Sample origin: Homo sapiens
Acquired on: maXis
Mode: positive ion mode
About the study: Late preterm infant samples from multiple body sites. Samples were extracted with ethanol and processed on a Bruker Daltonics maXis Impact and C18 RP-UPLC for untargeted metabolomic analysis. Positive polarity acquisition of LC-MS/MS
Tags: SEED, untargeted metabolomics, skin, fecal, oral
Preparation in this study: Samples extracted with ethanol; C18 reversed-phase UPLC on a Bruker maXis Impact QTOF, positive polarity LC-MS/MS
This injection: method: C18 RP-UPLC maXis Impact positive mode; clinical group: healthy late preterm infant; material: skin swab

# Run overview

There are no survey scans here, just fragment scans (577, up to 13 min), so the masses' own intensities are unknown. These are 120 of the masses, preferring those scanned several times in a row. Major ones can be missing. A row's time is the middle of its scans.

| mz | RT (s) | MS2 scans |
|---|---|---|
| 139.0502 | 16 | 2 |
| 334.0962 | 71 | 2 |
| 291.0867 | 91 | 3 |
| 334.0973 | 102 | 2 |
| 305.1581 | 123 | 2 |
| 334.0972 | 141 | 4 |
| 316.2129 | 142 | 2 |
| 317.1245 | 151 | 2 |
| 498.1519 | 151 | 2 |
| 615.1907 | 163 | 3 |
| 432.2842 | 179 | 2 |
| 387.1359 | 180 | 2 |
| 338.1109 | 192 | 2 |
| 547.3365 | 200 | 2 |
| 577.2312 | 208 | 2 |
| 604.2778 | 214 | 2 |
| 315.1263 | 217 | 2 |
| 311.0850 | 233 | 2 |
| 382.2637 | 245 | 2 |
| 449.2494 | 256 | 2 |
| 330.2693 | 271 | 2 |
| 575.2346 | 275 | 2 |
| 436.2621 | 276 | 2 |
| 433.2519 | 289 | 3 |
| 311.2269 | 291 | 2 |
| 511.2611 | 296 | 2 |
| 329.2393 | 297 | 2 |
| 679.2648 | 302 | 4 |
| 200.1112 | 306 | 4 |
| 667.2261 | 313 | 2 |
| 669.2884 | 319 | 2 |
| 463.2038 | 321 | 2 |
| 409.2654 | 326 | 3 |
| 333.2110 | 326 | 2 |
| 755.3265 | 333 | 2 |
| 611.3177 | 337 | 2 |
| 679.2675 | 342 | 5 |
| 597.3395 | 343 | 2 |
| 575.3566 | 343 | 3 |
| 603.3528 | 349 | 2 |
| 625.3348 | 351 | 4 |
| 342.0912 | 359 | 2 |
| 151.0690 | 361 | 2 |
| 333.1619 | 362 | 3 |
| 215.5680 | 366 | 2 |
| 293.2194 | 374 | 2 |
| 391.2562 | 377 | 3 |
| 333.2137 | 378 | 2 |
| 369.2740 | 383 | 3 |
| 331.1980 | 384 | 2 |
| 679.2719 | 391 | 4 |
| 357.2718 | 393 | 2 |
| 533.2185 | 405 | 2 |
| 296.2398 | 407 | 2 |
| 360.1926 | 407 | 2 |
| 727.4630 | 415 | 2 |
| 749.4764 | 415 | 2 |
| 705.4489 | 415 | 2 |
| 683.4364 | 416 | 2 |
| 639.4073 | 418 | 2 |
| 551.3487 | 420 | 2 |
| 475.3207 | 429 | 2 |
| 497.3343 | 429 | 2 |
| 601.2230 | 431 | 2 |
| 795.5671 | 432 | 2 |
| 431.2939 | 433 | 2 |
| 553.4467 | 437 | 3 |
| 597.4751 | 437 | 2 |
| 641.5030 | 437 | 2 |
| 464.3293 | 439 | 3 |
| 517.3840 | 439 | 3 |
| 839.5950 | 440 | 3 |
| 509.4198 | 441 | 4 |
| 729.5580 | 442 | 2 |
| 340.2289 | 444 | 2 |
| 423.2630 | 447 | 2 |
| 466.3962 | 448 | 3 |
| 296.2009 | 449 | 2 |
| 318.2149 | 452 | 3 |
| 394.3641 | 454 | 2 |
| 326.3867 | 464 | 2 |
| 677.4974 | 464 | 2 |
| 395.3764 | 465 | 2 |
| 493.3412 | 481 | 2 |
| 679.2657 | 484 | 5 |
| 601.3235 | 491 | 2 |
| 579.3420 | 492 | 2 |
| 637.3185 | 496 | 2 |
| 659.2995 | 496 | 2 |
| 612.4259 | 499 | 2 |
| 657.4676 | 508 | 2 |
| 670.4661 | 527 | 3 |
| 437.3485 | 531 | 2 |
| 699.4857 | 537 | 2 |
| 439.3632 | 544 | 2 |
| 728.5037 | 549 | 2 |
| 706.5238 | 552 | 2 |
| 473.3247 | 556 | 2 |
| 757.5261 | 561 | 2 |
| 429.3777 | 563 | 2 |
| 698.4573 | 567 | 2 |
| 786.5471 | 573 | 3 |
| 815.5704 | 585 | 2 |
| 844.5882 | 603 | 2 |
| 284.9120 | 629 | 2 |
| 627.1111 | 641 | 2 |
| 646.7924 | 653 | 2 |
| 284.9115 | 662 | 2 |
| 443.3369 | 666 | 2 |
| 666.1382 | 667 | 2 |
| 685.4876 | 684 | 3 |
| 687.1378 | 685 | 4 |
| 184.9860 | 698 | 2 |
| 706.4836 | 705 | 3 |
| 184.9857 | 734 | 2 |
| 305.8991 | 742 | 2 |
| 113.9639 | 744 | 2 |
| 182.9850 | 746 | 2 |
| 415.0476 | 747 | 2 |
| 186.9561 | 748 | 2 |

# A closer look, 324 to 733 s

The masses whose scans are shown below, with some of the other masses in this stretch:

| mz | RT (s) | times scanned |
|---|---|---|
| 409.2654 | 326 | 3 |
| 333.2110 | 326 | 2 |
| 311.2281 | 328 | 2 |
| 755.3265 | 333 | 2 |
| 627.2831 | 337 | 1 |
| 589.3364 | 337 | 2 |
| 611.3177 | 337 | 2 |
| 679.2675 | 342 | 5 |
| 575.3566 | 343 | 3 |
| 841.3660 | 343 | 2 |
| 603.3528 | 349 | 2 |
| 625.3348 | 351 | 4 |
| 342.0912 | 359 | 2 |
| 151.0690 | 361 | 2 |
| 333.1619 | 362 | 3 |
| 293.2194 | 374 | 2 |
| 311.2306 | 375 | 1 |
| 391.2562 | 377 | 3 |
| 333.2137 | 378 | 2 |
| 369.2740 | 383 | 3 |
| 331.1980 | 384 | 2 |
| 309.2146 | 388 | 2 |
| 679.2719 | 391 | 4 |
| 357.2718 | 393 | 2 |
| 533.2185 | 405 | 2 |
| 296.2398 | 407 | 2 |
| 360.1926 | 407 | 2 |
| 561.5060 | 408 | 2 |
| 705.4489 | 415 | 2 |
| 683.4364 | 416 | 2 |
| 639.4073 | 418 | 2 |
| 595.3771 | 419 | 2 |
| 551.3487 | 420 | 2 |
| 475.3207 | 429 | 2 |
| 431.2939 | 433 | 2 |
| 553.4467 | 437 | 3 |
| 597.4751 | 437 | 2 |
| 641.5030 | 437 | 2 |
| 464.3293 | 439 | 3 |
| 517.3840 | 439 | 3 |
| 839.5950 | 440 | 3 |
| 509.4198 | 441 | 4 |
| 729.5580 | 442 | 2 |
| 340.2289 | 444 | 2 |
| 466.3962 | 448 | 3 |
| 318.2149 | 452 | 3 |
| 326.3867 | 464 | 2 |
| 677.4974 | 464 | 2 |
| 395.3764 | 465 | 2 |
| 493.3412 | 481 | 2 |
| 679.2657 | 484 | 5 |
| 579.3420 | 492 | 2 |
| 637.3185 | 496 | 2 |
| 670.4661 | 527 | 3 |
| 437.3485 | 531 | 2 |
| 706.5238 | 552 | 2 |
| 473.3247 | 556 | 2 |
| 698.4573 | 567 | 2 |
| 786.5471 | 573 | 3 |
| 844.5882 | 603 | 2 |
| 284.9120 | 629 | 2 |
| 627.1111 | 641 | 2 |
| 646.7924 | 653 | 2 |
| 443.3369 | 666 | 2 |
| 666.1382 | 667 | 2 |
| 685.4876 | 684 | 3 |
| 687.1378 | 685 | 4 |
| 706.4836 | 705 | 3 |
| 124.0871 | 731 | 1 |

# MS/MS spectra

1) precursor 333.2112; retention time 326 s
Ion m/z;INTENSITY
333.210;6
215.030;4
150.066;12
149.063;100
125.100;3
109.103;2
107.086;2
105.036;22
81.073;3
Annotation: Candidate ion formulas, none certain: C17H33O4S+ 0.09.

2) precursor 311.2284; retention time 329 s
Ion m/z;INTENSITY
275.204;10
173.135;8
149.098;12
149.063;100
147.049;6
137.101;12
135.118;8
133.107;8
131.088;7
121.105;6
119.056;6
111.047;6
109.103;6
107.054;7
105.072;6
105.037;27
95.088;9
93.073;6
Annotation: Small ions: 135.118 C10H15+, 109.103 C8H13+.

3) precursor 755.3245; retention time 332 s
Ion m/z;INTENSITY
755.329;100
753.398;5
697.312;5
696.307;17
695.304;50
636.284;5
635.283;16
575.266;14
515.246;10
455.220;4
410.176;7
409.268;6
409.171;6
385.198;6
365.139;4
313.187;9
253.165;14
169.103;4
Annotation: Neutral losses: C2H4O2 to 695.304, C6H12O6 to 575.266.

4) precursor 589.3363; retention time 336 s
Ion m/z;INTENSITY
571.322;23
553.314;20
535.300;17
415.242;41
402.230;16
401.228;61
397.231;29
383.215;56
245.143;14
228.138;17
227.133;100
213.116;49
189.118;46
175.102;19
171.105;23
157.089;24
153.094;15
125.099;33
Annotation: Neutral losses: H2O to 571.322, 2 H2O to 553.314.

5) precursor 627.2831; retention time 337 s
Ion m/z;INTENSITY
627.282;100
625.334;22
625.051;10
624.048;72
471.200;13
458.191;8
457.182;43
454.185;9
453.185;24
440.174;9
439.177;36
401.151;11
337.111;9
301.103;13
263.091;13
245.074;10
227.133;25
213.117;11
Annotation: Best ion formula, uncertain: C29H48KO12+. Another ion of the same compound would help confirm this.
Peak assignments: 245.074 = C16H14K+; 453.185 = C21H34KO8+; 457.182 = C20H34KO9+; 627.282 = C29H48KO12+ (precursor)

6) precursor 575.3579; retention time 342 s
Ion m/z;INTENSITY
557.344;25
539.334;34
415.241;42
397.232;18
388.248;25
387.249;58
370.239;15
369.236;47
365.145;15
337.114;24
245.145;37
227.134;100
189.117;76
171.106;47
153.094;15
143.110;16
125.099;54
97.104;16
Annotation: Neutral losses: H2O to 557.344, 2 H2O to 539.334.

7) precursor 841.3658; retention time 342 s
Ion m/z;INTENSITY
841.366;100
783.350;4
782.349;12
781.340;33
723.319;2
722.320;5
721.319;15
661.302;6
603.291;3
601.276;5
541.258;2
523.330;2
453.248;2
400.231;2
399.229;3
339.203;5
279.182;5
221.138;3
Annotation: Neutral losses: C2H4O2 to 781.340, C6H12O6 to 661.302.

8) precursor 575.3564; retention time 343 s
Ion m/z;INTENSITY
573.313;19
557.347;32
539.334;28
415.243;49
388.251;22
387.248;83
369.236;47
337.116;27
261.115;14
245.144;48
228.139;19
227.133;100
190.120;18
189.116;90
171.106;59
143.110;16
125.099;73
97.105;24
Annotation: Neutral losses: H2O to 557.347, 2 H2O to 539.334. Candidate ion formulas, none certain: C28H51N2O10+ 0.12.

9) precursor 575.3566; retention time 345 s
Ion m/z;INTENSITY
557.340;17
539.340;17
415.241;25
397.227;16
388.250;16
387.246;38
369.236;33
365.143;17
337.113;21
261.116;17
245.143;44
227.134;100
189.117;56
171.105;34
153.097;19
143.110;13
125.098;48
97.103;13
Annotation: Neutral losses: 2 H2O to 539.340. Small ions: 97.103 C7H13+.

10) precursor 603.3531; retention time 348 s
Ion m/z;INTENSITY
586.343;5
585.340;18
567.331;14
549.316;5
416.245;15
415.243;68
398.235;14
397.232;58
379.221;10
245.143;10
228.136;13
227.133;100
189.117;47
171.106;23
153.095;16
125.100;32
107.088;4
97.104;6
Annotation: Neutral losses: H2O to 585.340, 2 H2O to 567.331.

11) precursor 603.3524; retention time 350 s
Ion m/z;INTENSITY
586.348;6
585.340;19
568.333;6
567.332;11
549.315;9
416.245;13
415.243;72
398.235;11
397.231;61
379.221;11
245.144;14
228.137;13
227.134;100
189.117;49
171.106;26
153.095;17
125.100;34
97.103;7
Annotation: Neutral losses: H2O to 585.340, 2 H2O to 567.332.

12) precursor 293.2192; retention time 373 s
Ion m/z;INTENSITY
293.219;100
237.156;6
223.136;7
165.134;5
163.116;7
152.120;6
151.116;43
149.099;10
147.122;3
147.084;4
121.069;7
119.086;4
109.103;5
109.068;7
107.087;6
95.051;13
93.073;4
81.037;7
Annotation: Neutral losses: C4H8 to 237.156. Small ions: 109.103 C8H13+.

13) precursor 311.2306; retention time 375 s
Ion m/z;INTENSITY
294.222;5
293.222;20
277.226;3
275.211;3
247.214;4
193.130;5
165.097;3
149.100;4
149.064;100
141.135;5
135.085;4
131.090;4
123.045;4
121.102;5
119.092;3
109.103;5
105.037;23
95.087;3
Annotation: Neutral losses: H2O to 293.222. Small ions: 109.103 C8H13+.

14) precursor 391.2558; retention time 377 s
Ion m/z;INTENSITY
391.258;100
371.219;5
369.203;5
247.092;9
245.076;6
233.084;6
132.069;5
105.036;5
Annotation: Best ion formula, uncertain: C20H36N2NaO4+. Another ion of the same compound would help confirm this.

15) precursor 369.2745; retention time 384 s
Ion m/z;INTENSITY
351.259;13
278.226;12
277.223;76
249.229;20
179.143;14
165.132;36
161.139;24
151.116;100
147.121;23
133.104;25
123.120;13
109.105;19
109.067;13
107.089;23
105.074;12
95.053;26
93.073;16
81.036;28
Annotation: Unknown.

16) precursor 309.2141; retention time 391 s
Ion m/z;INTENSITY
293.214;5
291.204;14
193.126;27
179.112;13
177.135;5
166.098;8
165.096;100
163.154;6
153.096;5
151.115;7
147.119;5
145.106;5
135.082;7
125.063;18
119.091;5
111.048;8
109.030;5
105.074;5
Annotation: Neutral losses: H2O to 291.204. Small ions: 163.154 C6H19N4O+.

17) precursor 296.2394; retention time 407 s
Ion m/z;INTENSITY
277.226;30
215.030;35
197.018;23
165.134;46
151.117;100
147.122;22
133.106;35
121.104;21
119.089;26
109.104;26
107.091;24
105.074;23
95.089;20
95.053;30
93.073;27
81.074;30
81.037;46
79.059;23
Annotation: Unknown.

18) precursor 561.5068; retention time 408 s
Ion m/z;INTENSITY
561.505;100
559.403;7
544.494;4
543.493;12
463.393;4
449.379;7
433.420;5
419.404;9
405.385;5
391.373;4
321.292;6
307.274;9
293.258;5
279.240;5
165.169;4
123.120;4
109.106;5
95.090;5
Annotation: Neutral losses: H2O to 543.493.

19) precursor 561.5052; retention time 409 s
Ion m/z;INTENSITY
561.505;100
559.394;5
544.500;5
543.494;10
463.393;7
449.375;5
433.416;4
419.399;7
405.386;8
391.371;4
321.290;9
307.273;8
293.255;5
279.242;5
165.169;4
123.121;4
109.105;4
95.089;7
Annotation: Neutral losses: H2O to 543.494. Candidate ion formulas, none certain: C35H65N2O3+ 0.50. The first would be C35H64N2O3 as [M+H]+. Under C35H65N2O3+: peaks explained: 543.494 C35H63N2O2+, 463.393 C28H51N2O3+, 449.375 C27H49N2O3+, 433.416 C28H53N2O+, 419.399 C27H51N2O+, 405.386 C26H49N2O+, 391.371 C25H47N2O+, 321.290 C20H37N2O+, 307.273 C19H35N2O+, 279.242 C17H31N2O+.

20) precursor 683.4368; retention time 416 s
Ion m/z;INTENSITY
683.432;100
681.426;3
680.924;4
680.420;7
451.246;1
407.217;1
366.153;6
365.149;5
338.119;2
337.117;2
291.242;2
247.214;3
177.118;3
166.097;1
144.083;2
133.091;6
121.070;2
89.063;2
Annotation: Best ion formula, uncertain: C35H64NaO11+. This scan alone may not settle the call.

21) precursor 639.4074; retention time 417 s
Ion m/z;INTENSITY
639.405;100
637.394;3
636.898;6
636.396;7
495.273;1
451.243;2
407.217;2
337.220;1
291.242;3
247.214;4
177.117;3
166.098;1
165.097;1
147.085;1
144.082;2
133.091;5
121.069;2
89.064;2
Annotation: Best ion formula, uncertain: C33H60NaO10+. This scan alone may not settle the call.

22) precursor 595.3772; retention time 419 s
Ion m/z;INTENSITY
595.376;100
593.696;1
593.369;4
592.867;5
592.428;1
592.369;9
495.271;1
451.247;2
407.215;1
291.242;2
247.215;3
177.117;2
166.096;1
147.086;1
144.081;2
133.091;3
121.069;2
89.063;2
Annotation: Best ion formula, uncertain: C31H56NaO9+. This scan alone may not settle the call.

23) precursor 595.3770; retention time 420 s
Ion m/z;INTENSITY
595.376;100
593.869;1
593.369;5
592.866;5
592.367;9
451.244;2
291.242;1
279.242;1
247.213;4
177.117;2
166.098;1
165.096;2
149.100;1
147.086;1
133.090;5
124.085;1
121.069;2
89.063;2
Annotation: Best ion formula, uncertain: C31H56NaO9+. This scan alone may not settle the call.

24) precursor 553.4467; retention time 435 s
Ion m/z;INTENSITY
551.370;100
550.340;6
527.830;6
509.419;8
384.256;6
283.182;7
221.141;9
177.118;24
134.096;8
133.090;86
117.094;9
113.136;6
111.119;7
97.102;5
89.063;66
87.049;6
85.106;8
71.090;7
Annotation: Best ion formula, uncertain: C28H61N2O8+. Another ion of the same compound would help confirm this. Some main peaks are unassigned, so the spectrum may be mixed.

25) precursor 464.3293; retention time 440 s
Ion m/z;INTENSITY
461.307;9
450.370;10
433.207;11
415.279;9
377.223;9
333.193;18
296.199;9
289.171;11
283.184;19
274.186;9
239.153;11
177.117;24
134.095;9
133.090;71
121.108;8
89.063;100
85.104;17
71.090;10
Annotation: Not annotated.

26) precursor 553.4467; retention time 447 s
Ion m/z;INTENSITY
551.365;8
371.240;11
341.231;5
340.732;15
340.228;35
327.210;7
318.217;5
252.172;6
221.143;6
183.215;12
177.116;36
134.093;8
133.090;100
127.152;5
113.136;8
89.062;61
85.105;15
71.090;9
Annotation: Best ion formula, uncertain: C28H61N2O8+. Another ion of the same compound would help confirm this.
Peak assignments: 327.210 = C13H31N2O7+; 371.240 = C15H35N2O8+

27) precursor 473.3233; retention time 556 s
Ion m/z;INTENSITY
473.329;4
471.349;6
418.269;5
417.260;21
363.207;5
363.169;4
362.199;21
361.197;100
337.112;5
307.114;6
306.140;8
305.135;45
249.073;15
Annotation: Ion C29H46O3P+, likely [M+H]+ of C29H45O3P; structure open. Likely class: Benzene and substituted derivatives.
Peak assignments: 361.197 = C21H30O3P+; 363.207 = C21H32O3P+; 417.260 = C25H38O3P+ (C4H8 lost)
Possible structures for C29H45O3P [M+H]+ (probability): CC(C)(C)c1ccc(OP(C)(=O)Oc2ccc(C(C)(C)C)cc2C(C)(C)C)c(C(C)(C)C)c1 25%; bis(2,4-ditert-butylphenyl) methyl phosphite, COP(Oc1ccc(C(C)(C)C)cc1C(C)(C)C)Oc1ccc(C(C)(C)C)cc1C(C)(C)C 14%; Cc1cc(C(C)(C)C)c(OP(O)Oc2ccc(C(C)(C)C)cc2C(C)(C)C)c(C(C)(C)C)c1 11%; something else 50%

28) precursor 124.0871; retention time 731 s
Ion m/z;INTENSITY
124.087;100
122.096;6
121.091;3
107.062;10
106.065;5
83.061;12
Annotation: Ion formula C6H10N3+; adduct and structure open.
Peak assignments: 83.061 = C4H7N2+ (C2H3N lost); 107.062 = C6H7N2+ (NH3 lost); 124.087 = C6H10N3+ (precursor)

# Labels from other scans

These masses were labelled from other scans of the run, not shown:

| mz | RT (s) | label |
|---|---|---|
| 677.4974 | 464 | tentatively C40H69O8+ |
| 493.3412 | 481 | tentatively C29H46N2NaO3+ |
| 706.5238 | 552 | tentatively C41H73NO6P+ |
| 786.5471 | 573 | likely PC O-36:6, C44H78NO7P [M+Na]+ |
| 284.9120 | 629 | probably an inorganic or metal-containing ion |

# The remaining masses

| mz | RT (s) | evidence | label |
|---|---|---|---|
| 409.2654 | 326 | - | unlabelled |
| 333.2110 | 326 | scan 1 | unlabelled |
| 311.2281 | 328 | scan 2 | unlabelled |
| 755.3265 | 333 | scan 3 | unlabelled |
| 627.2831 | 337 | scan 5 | tentatively C29H48KO12+ |
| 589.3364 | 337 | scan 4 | unlabelled |
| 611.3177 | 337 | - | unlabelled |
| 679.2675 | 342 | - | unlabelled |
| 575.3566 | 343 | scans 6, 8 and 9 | unlabelled |
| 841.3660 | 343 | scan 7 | unlabelled |
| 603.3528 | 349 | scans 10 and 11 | unlabelled |
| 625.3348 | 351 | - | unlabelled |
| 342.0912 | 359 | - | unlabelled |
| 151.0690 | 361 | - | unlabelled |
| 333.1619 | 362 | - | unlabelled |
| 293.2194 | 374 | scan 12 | unlabelled |
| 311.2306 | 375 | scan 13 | unlabelled |
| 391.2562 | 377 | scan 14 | tentatively C20H36N2NaO4+ |
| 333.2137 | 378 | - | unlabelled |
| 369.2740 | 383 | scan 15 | unlabelled |
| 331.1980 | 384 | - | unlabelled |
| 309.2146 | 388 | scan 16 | unlabelled |
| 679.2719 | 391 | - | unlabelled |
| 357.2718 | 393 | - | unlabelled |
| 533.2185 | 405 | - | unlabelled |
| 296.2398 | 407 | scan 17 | unlabelled |
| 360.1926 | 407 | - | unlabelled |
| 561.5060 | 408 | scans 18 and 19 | unlabelled |
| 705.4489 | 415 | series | probably an ethoxylated polymer, one of a series 44.026 Da apart in neutral mass |
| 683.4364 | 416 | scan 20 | tentatively C35H64NaO11+, in a PEG-type series, so probably a contaminant |
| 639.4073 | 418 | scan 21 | tentatively C33H60NaO10+, in a PEG-type series, so probably a contaminant |
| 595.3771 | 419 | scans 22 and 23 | tentatively C31H56NaO9+, in a PEG-type series, so probably a contaminant |
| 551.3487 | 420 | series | probably an ethoxylated polymer, one of a series 44.026 Da apart in neutral mass |
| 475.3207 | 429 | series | probably an ethoxylated polymer, one of a series 44.026 Da apart in neutral mass |
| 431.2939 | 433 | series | probably an ethoxylated polymer, one of a series 44.026 Da apart in neutral mass |
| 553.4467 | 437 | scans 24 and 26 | tentatively C28H61N2O8+ (the spectrum may be mixed) |
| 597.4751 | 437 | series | probably an ethoxylated polymer, one of a series 44.026 Da apart in neutral mass |
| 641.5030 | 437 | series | probably an ethoxylated polymer, one of a series 44.026 Da apart in neutral mass |
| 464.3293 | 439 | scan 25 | unlabelled |
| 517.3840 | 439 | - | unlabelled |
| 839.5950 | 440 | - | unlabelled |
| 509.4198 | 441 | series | probably an ethoxylated polymer, one of a series 44.026 Da apart in neutral mass |
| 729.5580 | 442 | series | probably an ethoxylated polymer, one of a series 44.026 Da apart in neutral mass |
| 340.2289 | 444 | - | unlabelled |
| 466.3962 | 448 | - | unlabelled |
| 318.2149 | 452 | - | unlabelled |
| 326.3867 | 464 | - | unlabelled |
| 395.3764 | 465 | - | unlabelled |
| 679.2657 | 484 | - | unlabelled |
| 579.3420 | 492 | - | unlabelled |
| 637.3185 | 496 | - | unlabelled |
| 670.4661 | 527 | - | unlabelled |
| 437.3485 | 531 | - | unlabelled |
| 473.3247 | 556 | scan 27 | probably C29H45O3P [M+H]+ |
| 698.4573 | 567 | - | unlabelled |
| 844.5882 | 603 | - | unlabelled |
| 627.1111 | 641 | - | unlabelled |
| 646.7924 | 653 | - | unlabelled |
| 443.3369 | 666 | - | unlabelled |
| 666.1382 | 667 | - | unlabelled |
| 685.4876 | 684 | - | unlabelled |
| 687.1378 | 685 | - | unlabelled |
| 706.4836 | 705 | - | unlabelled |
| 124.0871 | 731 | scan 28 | C6H10N3+ |